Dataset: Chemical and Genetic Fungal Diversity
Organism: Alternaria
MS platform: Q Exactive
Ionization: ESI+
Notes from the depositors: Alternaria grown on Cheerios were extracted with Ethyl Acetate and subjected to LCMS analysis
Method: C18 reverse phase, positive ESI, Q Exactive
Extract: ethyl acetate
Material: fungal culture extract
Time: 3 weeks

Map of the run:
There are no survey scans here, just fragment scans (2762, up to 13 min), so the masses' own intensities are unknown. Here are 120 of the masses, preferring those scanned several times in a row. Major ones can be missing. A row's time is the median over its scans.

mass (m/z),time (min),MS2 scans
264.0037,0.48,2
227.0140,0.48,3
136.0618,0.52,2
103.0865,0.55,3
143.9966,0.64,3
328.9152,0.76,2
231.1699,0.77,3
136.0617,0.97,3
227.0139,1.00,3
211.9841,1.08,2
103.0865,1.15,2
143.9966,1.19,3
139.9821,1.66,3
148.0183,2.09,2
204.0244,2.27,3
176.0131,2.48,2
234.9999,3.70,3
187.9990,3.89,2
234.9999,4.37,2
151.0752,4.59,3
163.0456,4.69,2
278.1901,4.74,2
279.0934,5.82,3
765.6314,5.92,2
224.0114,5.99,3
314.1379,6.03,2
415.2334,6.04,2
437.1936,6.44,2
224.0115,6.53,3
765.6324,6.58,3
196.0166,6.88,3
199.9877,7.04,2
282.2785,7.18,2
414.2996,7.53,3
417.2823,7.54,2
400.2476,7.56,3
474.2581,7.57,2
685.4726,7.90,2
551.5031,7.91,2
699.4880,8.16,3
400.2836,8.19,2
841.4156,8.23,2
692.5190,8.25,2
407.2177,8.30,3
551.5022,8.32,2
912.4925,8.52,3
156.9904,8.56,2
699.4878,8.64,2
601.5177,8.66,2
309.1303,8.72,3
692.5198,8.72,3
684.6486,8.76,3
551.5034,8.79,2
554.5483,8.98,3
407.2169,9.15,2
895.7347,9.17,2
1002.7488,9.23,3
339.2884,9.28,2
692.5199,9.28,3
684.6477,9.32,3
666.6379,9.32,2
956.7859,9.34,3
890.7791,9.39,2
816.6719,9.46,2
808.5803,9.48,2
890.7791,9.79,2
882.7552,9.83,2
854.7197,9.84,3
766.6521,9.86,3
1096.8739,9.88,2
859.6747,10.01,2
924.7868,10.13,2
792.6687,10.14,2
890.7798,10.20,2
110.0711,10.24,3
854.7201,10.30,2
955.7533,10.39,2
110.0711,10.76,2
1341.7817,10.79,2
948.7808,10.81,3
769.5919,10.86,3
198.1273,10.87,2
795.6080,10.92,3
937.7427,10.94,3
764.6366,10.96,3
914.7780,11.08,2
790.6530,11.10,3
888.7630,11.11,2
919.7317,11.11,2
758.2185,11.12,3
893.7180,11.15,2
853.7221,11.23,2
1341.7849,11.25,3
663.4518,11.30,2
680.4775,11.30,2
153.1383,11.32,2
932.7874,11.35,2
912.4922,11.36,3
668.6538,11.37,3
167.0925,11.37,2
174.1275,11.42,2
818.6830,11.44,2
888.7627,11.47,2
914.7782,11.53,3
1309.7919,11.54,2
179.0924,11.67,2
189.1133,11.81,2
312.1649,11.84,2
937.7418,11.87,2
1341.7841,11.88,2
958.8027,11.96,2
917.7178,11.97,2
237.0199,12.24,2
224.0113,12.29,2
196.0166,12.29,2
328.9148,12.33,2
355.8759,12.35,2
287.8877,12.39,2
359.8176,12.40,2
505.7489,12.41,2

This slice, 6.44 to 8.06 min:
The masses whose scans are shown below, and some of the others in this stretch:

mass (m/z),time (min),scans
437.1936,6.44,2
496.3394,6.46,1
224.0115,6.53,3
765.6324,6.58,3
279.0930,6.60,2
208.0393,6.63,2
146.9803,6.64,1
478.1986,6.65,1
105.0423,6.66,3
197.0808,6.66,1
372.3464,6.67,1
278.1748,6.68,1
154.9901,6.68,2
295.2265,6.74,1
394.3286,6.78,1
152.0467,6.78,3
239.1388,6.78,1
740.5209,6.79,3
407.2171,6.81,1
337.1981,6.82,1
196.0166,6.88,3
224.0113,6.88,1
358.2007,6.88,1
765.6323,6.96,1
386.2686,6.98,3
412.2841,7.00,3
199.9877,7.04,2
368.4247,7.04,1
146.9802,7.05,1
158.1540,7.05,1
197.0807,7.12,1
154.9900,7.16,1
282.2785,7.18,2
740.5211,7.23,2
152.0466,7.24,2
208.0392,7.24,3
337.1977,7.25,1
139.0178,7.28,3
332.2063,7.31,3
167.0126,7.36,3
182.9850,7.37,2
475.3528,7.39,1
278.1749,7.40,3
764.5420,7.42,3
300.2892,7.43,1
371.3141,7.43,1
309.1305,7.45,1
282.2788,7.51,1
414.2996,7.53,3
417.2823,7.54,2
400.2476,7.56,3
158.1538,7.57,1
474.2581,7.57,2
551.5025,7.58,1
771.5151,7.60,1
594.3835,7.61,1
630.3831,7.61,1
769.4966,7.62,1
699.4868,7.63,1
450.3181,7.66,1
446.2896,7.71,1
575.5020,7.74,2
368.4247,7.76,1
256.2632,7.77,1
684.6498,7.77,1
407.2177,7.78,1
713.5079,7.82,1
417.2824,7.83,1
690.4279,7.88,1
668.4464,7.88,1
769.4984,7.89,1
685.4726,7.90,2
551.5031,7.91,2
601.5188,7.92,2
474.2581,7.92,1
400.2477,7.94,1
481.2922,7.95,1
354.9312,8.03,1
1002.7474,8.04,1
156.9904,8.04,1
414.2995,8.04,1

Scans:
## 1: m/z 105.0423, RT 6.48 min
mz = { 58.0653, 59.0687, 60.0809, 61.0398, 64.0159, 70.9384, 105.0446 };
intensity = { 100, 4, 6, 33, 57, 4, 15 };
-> No formula scored well. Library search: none.

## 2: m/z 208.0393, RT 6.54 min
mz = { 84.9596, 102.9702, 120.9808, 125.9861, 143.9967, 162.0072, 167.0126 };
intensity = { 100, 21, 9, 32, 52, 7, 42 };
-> Reads as calcium adduct ion (CaC7H10N3O2+). Confidence 0.60.

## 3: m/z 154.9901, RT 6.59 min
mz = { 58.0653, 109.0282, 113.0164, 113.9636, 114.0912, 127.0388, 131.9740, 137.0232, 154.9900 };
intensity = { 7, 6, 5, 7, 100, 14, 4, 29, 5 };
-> Reads as iron adduct ion (FeC4H7N2O+). This scan alone may not settle the call. Confidence 0.91.

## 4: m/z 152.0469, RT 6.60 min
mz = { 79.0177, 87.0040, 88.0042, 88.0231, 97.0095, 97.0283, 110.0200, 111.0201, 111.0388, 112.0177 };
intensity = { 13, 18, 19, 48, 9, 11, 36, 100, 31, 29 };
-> Ion formula probably C6H11KNO+. Another ion of the same compound would help confirm this. Some main peaks are unassigned, so the spectrum may be mixed.

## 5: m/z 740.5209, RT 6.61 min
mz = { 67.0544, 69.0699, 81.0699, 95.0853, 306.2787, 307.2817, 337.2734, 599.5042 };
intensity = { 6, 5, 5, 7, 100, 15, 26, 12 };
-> Precursor loses C2H8NO4P to 599.5042. Likely formula C41H74NO8P ([M+H]+, ion C41H75NO8P+). Confidence 0.97. Likely class: Glycerophospholipids.

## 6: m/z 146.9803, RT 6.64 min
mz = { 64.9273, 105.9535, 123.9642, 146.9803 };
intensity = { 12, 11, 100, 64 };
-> Reads as magnesium adduct ion (MgC2H4N2O2Cl+). Confidence 0.69.

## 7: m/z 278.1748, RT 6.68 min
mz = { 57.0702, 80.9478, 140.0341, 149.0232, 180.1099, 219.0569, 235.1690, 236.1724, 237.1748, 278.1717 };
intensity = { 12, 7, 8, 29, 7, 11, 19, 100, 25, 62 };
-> Precursor loses HNCO to 235.1690. Low-mass fragments fit 140.0341 C6H6NO3+, 57.0702 C4H9+. No formula scored well. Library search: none.

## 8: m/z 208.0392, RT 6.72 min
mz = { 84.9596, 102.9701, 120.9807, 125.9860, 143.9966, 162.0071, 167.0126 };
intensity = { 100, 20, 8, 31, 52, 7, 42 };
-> Reads as calcium adduct ion (CaC7H10N3O2+). Confidence 0.60.

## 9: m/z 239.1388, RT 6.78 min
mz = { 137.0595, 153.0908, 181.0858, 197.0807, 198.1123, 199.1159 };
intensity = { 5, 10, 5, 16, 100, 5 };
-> Ion formula probably C12H19N2O3+. Confidence 0.87.

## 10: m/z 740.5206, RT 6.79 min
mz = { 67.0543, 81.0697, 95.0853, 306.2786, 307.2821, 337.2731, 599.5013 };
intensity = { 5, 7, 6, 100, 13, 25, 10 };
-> [M+H]+ of C41H74NO8P; a weak lead is LNAPE 18:2/N-18:2, CCCCCC=CCC=CCCCCCCCC(=O)NCCOP(=O)(O)OCC(O)COC(=O)CCCCCCCC=CCC=CCCCCC or something close to it. Confidence 0.64. Likely class: Glycerophospholipids.

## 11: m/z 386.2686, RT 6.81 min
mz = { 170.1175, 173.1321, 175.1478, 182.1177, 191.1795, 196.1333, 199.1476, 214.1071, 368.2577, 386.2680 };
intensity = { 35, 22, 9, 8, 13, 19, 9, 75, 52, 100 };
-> Precursor loses H2O to 368.2577. Likely formula C24H35NO3 ([M+H]+, ion C24H36NO3+). Confidence 0.91.

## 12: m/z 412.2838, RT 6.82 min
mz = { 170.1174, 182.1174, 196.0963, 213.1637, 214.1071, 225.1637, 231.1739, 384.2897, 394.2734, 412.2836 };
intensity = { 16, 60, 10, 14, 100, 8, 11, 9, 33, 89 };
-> Precursor loses H2O to 394.2734. Composition C26H38NO3+; not identified further. Confidence 0.99. Likely class: Prenol lipids.

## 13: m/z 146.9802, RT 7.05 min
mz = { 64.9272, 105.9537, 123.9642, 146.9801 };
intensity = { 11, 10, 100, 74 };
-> Reads as magnesium adduct ion (MgC2H4N2O2Cl+). Confidence 0.69.

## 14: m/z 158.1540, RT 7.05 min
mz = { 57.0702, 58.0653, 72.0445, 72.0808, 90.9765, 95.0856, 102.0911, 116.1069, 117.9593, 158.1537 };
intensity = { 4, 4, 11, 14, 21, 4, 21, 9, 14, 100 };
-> Precursor loses C3H6 to 116.1069, C4H8 to 102.0911. Likely formula C9H19NO ([M+H]+, ion C9H20NO+). Confidence 0.77.

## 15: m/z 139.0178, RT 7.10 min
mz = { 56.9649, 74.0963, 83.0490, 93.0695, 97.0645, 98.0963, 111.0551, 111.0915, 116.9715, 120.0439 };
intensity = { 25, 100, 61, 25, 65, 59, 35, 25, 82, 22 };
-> No formula scored well. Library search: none.

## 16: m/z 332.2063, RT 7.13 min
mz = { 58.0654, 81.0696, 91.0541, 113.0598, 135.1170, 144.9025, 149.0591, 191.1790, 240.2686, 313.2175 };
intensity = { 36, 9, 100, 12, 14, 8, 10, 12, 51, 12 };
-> Ion formula probably C16H30NO6+. This scan alone may not settle the call. Confidence 0.80.

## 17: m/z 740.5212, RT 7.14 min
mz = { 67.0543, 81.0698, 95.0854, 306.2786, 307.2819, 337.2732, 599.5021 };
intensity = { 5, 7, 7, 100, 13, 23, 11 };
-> Precursor loses C2H8NO4P to 599.5021. [M+H]+ of C41H74NO8P; a weak lead is LNAPE 18:2/N-18:2, CCCCCC=CCC=CCCCCCCCC(=O)NCCOP(=O)(O)OCC(O)COC(=O)CCCCCCCC=CCC=CCCCCC or something close to it. Confidence 0.64.

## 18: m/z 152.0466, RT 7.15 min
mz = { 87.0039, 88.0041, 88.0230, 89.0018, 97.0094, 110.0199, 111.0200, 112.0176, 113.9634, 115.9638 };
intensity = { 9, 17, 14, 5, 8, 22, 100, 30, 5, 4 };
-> Tentatively Caprolactam, OC1=NCCCCC1 (C6H11NO, [M+K]+). Another ion of the same compound would help confirm this. Confidence 0.50.

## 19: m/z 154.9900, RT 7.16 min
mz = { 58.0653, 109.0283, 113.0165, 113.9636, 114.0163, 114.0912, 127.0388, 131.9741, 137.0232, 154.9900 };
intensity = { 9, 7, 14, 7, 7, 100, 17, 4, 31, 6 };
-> Reads as iron adduct ion (FeC4H7N2O+). This scan alone may not settle the call. Confidence 0.91.

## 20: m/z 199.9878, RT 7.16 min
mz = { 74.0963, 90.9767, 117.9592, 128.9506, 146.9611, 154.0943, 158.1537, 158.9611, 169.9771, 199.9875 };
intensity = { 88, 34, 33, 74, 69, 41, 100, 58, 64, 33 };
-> Reads as iron adduct ion (FeC5H8N2O3+). Confidence 0.93.

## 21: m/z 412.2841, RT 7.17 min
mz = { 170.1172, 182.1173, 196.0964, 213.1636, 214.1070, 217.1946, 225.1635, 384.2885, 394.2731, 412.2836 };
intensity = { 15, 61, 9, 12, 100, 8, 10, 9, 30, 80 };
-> Precursor loses H2O to 394.2731. Composition C26H38NO3+; not identified further. Confidence 0.99. Likely class: Prenol lipids.

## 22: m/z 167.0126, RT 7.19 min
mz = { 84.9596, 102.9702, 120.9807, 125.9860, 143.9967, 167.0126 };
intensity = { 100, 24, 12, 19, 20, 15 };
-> Reads as inorganic or metal-containing ion. Confidence 0.80.

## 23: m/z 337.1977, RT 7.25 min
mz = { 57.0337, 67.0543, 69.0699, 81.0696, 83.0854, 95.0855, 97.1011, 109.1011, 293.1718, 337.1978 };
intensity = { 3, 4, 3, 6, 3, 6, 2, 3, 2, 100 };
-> Ion formula probably C17H30NaO5+. Another ion of the same compound would help confirm this. Confidence 0.52.

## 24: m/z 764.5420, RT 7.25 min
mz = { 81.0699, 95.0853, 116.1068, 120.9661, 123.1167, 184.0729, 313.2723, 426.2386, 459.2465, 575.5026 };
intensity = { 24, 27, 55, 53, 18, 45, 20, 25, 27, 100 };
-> Ion formula probably C40H79NO10P+. Confidence 0.51.

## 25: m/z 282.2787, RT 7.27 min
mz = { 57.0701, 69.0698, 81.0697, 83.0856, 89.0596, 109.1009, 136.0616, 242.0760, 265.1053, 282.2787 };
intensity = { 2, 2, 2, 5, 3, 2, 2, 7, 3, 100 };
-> Composition C18H36NO+; not identified further.

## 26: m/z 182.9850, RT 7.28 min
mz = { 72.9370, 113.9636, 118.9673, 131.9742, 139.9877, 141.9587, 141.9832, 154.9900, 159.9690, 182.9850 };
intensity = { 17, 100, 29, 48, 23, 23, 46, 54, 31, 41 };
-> Reads as inorganic or metal-containing ion. Confidence 0.80.

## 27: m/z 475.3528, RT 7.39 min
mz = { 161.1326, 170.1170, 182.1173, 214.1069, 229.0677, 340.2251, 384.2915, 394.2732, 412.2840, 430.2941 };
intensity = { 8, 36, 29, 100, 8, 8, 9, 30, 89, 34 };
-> Precursor loses C2H7N to 430.2941. Ion formula probably C28H47N2O4+. This scan alone may not settle the call. Confidence 0.69.

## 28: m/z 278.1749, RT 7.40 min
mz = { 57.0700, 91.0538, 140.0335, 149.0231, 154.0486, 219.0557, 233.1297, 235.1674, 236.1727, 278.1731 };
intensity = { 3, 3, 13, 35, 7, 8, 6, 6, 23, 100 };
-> Likely formula C16H23NO3 ([M+H]+, ion C16H24NO3+).

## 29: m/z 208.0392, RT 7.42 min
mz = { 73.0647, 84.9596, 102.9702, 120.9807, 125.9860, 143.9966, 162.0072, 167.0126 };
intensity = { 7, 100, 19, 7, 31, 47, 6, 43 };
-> Reads as calcium adduct ion (CaC7H10N3O2+). This scan alone may not settle the call. Confidence 0.79.

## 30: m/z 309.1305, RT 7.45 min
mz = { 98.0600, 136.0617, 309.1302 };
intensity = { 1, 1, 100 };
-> Ion formula probably C14H22NaO6+. This scan alone may not settle the call.

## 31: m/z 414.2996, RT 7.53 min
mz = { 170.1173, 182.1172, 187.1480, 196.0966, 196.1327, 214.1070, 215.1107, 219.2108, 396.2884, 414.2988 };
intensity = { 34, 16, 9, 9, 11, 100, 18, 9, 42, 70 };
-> Precursor loses H2O to 396.2884. Likely formula C26H39NO3 ([M+H]+, ion C26H40NO3+).

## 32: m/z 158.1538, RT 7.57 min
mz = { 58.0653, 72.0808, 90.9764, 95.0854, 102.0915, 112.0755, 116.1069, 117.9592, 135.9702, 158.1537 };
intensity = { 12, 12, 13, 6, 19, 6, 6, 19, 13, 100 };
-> Composition C9H20NO+; not identified further. Confidence 0.95.

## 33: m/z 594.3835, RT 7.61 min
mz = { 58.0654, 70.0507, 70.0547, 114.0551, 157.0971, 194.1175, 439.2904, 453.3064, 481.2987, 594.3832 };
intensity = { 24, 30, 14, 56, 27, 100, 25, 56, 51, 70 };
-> Likely formula C30H51N5O7 ([M+H]+, ion C30H52N5O7+). Confidence 0.98. Likely class: Peptidomimetics.

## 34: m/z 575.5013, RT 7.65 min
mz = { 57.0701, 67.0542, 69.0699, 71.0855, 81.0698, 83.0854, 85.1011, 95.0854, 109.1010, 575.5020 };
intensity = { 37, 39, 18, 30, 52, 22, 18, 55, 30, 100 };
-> Composition C37H67O4+; not identified further. Confidence 1.00. Likely class: Glycerolipids.

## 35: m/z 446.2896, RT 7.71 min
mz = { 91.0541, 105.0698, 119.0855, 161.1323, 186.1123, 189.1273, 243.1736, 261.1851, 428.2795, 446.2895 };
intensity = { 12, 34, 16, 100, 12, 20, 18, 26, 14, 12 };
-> Composition C26H40NO5+; not identified further. Confidence 0.99.

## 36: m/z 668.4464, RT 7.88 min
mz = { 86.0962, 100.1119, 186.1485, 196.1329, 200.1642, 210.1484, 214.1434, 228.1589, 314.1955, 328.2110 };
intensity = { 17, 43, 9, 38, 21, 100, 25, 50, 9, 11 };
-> Composition C35H62N3O9+; not identified further. Confidence 1.00. Likely class: Peptidomimetics.

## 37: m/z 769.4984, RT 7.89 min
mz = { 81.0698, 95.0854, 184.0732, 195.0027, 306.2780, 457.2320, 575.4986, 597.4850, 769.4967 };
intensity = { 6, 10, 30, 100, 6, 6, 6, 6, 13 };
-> Likely formula C40H75O10P ([M+Na]+, ion C40H75NaO10P+). Confidence 0.87. Likely class: Glycerophospholipids. This scan alone may not settle the call.

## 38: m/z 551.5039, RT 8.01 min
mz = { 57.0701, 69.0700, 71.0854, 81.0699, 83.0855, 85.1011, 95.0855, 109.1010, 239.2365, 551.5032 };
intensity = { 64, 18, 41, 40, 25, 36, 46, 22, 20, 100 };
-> Ion formula probably C35H67O4+.

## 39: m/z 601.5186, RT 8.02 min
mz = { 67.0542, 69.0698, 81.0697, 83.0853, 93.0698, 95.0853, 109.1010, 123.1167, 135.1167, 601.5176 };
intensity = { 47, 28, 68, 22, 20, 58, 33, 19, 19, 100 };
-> Likely formula C39H70O5 ([M+H-H2O]+, ion C39H69O4+). Confidence 0.91.

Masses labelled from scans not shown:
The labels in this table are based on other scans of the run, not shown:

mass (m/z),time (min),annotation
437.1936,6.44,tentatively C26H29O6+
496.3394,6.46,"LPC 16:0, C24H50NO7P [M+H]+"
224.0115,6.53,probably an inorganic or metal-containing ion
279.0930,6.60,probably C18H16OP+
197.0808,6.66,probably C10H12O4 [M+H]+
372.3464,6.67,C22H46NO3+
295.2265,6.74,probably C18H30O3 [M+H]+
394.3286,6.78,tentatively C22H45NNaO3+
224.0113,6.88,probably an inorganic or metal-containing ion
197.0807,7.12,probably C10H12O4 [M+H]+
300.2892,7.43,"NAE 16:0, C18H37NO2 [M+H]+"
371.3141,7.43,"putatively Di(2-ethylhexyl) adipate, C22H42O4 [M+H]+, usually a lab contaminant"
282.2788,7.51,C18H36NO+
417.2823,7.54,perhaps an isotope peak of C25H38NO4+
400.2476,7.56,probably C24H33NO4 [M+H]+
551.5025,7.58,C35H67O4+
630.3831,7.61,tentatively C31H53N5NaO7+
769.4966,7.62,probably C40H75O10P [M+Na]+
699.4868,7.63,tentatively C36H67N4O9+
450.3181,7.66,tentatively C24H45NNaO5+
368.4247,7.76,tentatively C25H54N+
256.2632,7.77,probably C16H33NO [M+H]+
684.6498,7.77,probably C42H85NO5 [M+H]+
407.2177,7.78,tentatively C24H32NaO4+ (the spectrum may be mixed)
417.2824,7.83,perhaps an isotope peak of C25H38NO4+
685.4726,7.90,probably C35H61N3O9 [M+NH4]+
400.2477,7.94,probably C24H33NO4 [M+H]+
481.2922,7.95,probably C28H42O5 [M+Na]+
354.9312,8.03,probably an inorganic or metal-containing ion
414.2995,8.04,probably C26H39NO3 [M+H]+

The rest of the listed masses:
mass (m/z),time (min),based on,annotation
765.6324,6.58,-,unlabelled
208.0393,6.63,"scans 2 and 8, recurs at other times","probably a calcium adduct ion (perhaps background, or a peak's tail)"
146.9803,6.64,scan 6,probably a magnesium adduct ion
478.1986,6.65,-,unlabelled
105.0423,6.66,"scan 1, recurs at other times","unlabelled (perhaps background, or a peak's tail)"
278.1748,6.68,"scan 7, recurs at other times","unlabelled (perhaps background, or a peak's tail)"
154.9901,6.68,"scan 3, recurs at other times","probably an iron adduct ion (perhaps background, or a peak's tail)"
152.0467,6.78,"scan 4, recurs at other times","tentatively C6H11KNO+ (the spectrum may be mixed) (perhaps background, or a peak's tail)"
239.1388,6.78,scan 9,tentatively C12H19N2O3+
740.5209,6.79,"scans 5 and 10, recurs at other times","tentatively LNAPE 18:2/N-18:2 or an isomer, C41H74NO8P [M+H]+ (perhaps background, or a peak's tail)"
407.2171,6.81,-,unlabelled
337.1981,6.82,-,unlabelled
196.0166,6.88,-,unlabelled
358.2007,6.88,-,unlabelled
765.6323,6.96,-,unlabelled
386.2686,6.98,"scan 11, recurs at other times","probably C24H35NO3 [M+H]+ (perhaps background, or a peak's tail)"
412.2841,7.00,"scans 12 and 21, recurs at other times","C26H38NO3+ (perhaps background, or a peak's tail)"
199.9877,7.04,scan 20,probably an iron adduct ion
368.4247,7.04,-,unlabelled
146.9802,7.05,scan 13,probably a magnesium adduct ion
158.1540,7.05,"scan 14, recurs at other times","probably C9H19NO [M+H]+ (perhaps background, or a peak's tail)"
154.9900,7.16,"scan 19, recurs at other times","probably an iron adduct ion (perhaps background, or a peak's tail)"
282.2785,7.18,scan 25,probably C18H36NO+
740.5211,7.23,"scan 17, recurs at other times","tentatively LNAPE 18:2/N-18:2 or an isomer, C41H74NO8P [M+H]+ (perhaps background, or a peak's tail)"
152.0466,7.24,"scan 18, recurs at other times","tentatively Caprolactam, C6H11NO [M+K]+, usually a lab contaminant (perhaps background, or a peak's tail)"
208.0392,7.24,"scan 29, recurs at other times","probably a calcium adduct ion (perhaps background, or a peak's tail)"
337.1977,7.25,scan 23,tentatively C17H30NaO5+
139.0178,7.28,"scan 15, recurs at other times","unlabelled (perhaps background, or a peak's tail)"
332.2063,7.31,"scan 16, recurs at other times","tentatively C16H30NO6+ (perhaps background, or a peak's tail)"
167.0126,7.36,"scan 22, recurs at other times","probably an inorganic or metal-containing ion (perhaps background, or a peak's tail)"
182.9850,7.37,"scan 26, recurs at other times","probably an inorganic or metal-containing ion (perhaps background, or a peak's tail)"
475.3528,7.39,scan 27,tentatively C28H47N2O4+
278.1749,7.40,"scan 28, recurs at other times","probably C16H23NO3 [M+H]+ (perhaps background, or a peak's tail)"
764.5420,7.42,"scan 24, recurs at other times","tentatively C40H79NO10P+ (perhaps background, or a peak's tail)"
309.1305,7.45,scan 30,tentatively C14H22NaO6+
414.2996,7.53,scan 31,probably C26H39NO3 [M+H]+
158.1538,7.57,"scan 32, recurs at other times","C9H20NO+ (perhaps background, or a peak's tail)"
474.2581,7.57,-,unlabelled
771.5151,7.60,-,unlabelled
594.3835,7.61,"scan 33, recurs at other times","probably C30H51N5O7 [M+H]+ (perhaps background, or a peak's tail)"
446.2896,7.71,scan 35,C26H40NO5+
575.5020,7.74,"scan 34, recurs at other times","C37H67O4+ (perhaps background, or a peak's tail)"
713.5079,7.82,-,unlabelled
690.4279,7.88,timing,probably [M+Na]+ of the molecule that gives 685.4726 (C35H61N3O9)
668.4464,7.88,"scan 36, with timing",probably [M+H]+ of the molecule that gives 685.4726 (C35H61N3O9)
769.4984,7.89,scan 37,probably C40H75O10P [M+Na]+
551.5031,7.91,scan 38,tentatively C35H67O4+
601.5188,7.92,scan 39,probably C39H70O5 [M+H-H2O]+
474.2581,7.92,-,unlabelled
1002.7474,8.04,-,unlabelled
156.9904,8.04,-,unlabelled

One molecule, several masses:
- At 7.90 min, 3 masses probably come from one molecule, C35H61N3O9: 685.4726 [M+NH4]+, 668.4464 [M+H]+ and 690.4279 [M+Na]+.